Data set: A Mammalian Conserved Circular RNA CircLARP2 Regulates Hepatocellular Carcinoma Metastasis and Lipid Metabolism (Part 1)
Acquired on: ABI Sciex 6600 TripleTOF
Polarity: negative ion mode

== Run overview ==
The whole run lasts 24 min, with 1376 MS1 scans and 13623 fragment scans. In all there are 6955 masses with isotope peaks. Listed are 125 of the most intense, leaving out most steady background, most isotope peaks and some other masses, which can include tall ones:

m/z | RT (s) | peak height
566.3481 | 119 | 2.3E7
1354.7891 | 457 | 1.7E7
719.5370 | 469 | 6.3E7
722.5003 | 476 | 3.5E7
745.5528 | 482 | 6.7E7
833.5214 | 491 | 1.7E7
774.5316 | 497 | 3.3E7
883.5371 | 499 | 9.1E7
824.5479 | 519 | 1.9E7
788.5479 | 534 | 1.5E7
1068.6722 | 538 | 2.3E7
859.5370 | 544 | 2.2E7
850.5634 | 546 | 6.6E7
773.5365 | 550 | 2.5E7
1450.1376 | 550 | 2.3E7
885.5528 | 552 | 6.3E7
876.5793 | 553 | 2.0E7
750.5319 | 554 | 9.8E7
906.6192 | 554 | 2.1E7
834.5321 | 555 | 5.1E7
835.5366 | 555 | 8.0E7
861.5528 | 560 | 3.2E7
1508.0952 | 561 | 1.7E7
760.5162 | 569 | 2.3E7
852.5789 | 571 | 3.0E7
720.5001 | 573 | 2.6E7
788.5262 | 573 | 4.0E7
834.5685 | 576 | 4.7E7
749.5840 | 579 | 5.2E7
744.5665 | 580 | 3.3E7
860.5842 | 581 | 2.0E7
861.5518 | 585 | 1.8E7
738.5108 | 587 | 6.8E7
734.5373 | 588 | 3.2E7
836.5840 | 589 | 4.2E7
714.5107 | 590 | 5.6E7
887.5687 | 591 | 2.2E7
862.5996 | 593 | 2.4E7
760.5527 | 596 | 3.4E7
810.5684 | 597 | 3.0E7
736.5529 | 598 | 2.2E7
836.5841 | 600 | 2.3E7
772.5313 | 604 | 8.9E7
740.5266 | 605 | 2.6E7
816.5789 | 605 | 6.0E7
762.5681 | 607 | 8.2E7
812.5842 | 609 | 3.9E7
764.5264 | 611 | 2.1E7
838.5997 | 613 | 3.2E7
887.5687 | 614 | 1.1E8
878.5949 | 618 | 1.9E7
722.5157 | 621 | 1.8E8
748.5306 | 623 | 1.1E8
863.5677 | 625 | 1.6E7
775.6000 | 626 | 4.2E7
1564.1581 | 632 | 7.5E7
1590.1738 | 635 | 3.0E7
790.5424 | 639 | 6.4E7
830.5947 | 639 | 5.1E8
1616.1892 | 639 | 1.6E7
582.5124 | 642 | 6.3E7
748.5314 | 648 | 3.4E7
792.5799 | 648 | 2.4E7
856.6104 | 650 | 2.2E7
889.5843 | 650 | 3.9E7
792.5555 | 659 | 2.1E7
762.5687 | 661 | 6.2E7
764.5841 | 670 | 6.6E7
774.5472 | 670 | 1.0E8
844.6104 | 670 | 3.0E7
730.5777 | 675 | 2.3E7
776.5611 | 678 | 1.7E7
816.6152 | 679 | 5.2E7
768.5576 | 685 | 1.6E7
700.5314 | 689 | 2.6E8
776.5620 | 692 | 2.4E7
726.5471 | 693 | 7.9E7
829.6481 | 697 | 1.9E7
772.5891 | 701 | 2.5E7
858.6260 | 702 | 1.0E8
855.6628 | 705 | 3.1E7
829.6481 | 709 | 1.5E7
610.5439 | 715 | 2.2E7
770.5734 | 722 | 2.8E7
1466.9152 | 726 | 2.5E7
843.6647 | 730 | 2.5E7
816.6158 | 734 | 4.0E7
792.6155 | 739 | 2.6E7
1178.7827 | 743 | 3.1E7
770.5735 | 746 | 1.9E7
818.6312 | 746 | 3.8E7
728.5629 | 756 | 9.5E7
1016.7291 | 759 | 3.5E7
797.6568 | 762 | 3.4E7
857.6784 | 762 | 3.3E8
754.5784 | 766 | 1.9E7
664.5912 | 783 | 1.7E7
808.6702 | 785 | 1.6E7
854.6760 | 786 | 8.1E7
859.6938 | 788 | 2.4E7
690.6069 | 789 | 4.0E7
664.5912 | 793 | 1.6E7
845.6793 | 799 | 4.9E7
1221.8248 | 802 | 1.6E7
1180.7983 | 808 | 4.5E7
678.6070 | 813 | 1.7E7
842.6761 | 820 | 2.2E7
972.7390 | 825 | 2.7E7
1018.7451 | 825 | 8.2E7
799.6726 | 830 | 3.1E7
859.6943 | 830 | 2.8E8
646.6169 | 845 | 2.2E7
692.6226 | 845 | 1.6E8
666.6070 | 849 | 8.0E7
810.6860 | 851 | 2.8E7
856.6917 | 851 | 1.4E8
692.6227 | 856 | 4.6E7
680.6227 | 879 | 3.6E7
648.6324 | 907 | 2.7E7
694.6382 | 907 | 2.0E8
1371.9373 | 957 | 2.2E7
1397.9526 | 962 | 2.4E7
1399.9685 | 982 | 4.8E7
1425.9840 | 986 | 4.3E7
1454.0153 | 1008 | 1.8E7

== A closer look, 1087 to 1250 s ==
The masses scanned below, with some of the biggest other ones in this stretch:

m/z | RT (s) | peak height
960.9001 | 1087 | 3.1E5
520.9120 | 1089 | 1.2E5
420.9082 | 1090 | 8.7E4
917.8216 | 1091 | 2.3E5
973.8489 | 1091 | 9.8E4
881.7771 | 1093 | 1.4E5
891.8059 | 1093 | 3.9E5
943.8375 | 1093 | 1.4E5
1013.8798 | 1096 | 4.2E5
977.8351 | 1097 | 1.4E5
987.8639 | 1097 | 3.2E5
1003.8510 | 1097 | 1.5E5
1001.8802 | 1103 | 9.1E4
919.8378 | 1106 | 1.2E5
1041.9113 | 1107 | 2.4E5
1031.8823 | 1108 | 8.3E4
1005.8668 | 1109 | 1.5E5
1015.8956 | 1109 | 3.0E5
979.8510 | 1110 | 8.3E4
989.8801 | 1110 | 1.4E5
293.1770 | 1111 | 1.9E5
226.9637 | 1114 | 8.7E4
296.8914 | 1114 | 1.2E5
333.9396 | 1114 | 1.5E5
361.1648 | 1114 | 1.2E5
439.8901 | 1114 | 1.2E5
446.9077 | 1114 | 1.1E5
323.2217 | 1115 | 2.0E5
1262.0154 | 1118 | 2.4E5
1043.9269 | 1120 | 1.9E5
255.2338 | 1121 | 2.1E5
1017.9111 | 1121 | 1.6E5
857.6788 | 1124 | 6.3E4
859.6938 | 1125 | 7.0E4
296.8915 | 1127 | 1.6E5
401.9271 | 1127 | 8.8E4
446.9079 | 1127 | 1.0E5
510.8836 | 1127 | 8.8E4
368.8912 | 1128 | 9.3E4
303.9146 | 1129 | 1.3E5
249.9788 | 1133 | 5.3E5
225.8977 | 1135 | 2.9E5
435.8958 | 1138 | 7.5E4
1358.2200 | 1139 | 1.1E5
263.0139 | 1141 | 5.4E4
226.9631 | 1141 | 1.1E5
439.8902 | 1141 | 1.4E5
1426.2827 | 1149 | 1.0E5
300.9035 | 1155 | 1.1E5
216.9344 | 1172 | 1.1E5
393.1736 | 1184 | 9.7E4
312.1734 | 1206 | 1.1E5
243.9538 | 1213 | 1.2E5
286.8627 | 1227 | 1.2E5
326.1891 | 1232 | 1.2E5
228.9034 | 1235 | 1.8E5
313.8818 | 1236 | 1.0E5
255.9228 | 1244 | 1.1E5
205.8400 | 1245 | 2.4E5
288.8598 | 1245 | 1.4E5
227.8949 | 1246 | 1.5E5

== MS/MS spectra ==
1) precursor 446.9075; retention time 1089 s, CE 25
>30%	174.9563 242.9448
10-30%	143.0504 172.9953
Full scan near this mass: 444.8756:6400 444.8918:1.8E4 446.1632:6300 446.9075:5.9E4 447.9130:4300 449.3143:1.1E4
Reads as inorganic or metal-containing ion.

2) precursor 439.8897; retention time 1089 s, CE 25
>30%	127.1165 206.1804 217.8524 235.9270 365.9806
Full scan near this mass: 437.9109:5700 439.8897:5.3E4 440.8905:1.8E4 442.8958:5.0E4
Reads as inorganic or metal-containing ion.

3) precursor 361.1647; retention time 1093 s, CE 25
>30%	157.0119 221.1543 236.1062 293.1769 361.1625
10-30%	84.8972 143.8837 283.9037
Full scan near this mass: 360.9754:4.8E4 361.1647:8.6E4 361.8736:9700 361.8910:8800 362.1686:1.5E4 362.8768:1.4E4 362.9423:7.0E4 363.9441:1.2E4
Ion C18H26NaO6-, likely [M-H+HCOONa]- of C17H26O4; structure open. Another ion of the same compound would help confirm this.
Assigned peaks:
  m/z 361.1625 C18H26NaO6- (precursor)
  m/z 293.1769 C17H25O4- loss of CHNaO2
  m/z 236.1062 C13H16O4-•
  m/z 157.0119 C4H6NaO5-

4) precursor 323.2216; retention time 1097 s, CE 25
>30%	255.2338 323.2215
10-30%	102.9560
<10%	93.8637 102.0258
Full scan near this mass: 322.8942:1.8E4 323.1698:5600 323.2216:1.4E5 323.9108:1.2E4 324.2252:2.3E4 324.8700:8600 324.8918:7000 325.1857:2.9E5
Tentatively Palmitic acid, CCCCCCCCCCCCCCCC(=O)O or a related isomer (C16H32O2, [M-H+HCOONa]-). Another ion of the same compound would help confirm this.
Assigned peaks:
  m/z 323.2215 C17H32NaO4- (precursor)
  m/z 255.2338 C16H31O2- loss of CHNaO2

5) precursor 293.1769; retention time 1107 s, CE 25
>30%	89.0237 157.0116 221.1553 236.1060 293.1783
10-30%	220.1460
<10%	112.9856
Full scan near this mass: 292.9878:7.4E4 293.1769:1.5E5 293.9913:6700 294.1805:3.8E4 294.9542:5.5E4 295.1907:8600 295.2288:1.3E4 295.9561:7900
Ion C17H25O4-, likely [M-H]- of C17H26O4; structure open.
Assigned peaks:
  m/z 293.1783 C17H25O4- (precursor)
  m/z 236.1060 C13H16O4-•
  m/z 221.1553 C14H21O2- loss of C3H4O2
  m/z 89.0237 C3H5O3-

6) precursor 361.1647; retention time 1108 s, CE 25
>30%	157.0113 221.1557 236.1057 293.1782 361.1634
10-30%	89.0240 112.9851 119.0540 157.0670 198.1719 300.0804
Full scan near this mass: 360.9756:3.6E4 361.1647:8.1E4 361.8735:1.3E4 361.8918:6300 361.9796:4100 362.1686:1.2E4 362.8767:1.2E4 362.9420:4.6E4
Ion C18H26NaO6-, likely [M-H+HCOONa]- of C17H26O4; structure open. Another ion of the same compound would help confirm this.
Assigned peaks:
  m/z 361.1634 C18H26NaO6- (precursor)
  m/z 236.1057 C13H16O4-•
  m/z 221.1557 C14H21O2-
  m/z 157.0670 C11H9O-
  m/z 112.9851 C2H2NaO4-
  m/z 89.0240 C3H5O3-

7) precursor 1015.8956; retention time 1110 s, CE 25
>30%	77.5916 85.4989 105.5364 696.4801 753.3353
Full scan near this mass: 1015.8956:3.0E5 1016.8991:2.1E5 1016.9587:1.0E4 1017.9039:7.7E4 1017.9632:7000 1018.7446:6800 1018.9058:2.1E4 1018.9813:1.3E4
Best ion formula, uncertain: C64H119O8-. A better scan would help confirm this. Much of the strong signal is not assigned to this ion.

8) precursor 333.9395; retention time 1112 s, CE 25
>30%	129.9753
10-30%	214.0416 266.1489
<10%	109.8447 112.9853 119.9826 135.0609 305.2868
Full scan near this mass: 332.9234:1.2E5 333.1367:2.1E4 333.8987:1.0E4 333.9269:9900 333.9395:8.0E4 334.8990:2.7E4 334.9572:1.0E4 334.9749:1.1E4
Reads as inorganic or metal-containing ion.

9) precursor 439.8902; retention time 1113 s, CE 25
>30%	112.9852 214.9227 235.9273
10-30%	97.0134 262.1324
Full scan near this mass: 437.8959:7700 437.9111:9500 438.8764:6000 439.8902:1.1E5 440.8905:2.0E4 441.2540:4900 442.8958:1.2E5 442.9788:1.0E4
Reads as inorganic or metal-containing ion.

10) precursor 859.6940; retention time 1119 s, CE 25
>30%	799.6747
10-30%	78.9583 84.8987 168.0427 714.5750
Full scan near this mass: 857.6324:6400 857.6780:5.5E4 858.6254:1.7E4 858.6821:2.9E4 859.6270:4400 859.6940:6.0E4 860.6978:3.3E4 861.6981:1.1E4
Level 3: SM 42:1;O2 | C47H95N2O6P | [M+HCOO]-.
Assigned peaks:
  m/z 799.6747 C46H92N2O6P- loss of C2H4O2
  m/z 714.5750 C45H79O4P-•
  m/z 168.0427 C4H11NO4P-

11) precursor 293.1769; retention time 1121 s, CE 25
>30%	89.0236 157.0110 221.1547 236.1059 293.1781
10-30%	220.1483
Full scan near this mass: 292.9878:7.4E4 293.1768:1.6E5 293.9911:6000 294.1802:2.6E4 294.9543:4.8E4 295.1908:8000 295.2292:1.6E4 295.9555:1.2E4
Ion C17H25O4-, likely [M-H]- of C17H26O4; structure open.
Assigned peaks:
  m/z 293.1781 C17H25O4- (precursor)
  m/z 236.1059 C13H16O4-•
  m/z 221.1547 C14H21O2- loss of C3H4O2
  m/z 220.1483 C14H20O2-•

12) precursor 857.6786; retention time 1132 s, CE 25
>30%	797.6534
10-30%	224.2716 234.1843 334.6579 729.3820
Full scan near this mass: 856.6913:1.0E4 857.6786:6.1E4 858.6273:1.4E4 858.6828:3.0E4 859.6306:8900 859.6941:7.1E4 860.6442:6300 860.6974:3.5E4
Best ion formula, uncertain: C48H94N2O8P-.

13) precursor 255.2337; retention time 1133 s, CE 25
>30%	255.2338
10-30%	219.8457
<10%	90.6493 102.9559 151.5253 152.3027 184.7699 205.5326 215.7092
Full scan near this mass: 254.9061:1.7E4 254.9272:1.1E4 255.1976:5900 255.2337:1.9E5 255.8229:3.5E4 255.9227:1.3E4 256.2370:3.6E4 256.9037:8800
Best ion formula, uncertain: C16H31O2-. A better scan would help confirm this.

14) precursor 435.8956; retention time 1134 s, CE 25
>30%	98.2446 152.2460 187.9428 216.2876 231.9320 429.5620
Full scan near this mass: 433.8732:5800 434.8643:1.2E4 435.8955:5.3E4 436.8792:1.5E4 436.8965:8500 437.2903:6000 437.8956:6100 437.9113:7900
Reads as inorganic or metal-containing ion. A better scan would help confirm this.

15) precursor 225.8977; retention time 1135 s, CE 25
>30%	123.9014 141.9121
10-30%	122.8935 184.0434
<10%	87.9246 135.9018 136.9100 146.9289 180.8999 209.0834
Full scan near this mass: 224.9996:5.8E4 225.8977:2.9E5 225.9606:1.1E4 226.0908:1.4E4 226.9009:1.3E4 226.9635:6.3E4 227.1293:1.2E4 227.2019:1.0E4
Reads as inorganic or metal-containing ion.

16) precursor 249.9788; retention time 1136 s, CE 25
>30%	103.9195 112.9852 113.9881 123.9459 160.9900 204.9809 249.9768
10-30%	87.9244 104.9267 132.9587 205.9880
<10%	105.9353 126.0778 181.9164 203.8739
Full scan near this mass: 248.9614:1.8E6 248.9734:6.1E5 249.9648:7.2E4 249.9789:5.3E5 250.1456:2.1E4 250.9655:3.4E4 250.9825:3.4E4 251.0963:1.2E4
Reads as inorganic or metal-containing ion.

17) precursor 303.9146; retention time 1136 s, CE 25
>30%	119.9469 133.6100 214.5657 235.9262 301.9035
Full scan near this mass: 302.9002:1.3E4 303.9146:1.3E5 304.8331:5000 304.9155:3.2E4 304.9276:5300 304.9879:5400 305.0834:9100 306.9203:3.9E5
Reads as inorganic or metal-containing ion. A better scan would help confirm this.

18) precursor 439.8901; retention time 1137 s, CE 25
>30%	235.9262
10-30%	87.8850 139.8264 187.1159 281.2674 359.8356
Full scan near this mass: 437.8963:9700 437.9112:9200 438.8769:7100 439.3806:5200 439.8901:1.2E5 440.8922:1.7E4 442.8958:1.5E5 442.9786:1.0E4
Reads as inorganic or metal-containing ion.

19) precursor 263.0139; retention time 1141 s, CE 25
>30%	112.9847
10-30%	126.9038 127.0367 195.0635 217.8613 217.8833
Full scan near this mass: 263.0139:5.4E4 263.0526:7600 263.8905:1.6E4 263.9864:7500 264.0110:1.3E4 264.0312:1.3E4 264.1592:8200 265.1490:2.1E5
Reads as inorganic or metal-containing ion.

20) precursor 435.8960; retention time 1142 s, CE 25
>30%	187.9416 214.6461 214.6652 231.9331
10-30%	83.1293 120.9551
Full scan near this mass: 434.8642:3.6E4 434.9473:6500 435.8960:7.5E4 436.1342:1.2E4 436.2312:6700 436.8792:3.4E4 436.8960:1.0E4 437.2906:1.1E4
Reads as inorganic or metal-containing ion. A better scan would help confirm this.

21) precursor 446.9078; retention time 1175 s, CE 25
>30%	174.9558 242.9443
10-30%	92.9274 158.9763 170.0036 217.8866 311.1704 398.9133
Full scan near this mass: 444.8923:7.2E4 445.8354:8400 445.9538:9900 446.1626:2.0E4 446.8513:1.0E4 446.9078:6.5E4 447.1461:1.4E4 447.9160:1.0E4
Reads as inorganic or metal-containing ion.

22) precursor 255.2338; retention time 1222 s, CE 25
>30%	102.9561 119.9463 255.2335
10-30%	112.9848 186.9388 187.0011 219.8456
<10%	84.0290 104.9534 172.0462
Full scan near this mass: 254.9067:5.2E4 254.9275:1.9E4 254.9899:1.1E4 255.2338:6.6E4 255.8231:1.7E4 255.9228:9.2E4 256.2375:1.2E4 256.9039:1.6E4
Composition C16H31O2-; not identified further. Much of the strong signal is not assigned to this ion. The spectrum may be mixed.

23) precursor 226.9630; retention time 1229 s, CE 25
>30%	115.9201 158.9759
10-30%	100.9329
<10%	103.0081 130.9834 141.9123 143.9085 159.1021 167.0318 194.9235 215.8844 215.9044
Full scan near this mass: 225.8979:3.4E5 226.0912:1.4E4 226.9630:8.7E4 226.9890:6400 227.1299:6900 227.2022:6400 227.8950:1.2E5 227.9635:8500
Reads as inorganic or metal-containing ion.

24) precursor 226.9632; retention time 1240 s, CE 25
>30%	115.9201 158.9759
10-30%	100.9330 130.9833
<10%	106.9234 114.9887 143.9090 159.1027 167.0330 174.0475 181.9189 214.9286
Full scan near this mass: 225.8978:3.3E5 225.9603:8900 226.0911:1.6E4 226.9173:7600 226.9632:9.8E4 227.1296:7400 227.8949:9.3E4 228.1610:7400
Reads as inorganic or metal-containing ion.

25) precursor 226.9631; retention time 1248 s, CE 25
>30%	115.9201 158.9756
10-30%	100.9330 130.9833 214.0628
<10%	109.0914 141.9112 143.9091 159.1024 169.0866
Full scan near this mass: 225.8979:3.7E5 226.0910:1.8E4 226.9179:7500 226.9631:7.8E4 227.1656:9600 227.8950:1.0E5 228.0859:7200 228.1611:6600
Reads as inorganic or metal-containing ion.

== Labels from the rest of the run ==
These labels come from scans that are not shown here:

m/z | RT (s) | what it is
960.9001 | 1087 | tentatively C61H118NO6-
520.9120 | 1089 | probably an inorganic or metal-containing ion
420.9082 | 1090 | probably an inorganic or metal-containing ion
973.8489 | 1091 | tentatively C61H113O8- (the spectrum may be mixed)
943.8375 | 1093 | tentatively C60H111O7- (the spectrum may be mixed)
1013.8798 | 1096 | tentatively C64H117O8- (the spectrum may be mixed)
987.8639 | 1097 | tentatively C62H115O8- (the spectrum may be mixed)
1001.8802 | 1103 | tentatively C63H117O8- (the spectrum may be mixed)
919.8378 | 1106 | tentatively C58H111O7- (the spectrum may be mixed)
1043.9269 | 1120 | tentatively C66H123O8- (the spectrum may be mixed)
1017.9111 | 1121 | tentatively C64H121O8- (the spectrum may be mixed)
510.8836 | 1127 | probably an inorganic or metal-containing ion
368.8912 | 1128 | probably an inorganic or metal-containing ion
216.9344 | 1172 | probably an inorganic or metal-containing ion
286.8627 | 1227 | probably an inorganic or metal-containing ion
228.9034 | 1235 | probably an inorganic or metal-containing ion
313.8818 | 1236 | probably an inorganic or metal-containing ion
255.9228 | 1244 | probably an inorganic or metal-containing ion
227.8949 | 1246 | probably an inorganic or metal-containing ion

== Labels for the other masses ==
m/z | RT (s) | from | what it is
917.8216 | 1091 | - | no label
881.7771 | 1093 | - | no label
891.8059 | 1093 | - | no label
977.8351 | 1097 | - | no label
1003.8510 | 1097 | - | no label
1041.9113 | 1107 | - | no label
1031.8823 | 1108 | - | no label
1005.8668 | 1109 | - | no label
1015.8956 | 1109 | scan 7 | tentatively C64H119O8- (the spectrum may be mixed)
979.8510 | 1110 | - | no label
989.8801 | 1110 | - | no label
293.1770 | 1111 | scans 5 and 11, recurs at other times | probably C17H26O4 [M-H]- (perhaps background, or a peak's tail)
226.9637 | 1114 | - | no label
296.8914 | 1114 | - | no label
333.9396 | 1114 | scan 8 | probably an inorganic or metal-containing ion
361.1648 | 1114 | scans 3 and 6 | probably C17H26O4 [M-H+HCOONa]-
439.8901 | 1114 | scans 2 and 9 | probably an inorganic or metal-containing ion
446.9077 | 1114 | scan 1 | probably an inorganic or metal-containing ion
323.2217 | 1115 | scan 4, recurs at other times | tentatively Palmitic acid or an isomer, C16H32O2 [M-H+HCOONa]- (perhaps background, or a peak's tail)
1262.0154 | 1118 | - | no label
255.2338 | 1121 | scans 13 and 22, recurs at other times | tentatively C16H31O2- (perhaps background, or a peak's tail)
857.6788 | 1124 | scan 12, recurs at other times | tentatively C48H94N2O8P- (perhaps background, or a peak's tail)
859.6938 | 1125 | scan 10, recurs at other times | SM 42:1;O2, C47H95N2O6P [M+HCOO]- (perhaps background, or a peak's tail)
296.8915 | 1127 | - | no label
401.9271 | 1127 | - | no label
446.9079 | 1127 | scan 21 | probably an inorganic or metal-containing ion
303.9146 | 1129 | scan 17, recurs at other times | probably an inorganic or metal-containing ion (perhaps background, or a peak's tail)
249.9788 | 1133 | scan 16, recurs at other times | probably an inorganic or metal-containing ion (perhaps background, or a peak's tail)
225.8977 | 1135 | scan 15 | probably an inorganic or metal-containing ion
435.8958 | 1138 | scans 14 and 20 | probably an inorganic or metal-containing ion
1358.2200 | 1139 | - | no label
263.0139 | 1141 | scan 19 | probably an inorganic or metal-containing ion
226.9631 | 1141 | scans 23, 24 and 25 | probably an inorganic or metal-containing ion
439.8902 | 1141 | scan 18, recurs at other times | probably an inorganic or metal-containing ion (perhaps background, or a peak's tail)
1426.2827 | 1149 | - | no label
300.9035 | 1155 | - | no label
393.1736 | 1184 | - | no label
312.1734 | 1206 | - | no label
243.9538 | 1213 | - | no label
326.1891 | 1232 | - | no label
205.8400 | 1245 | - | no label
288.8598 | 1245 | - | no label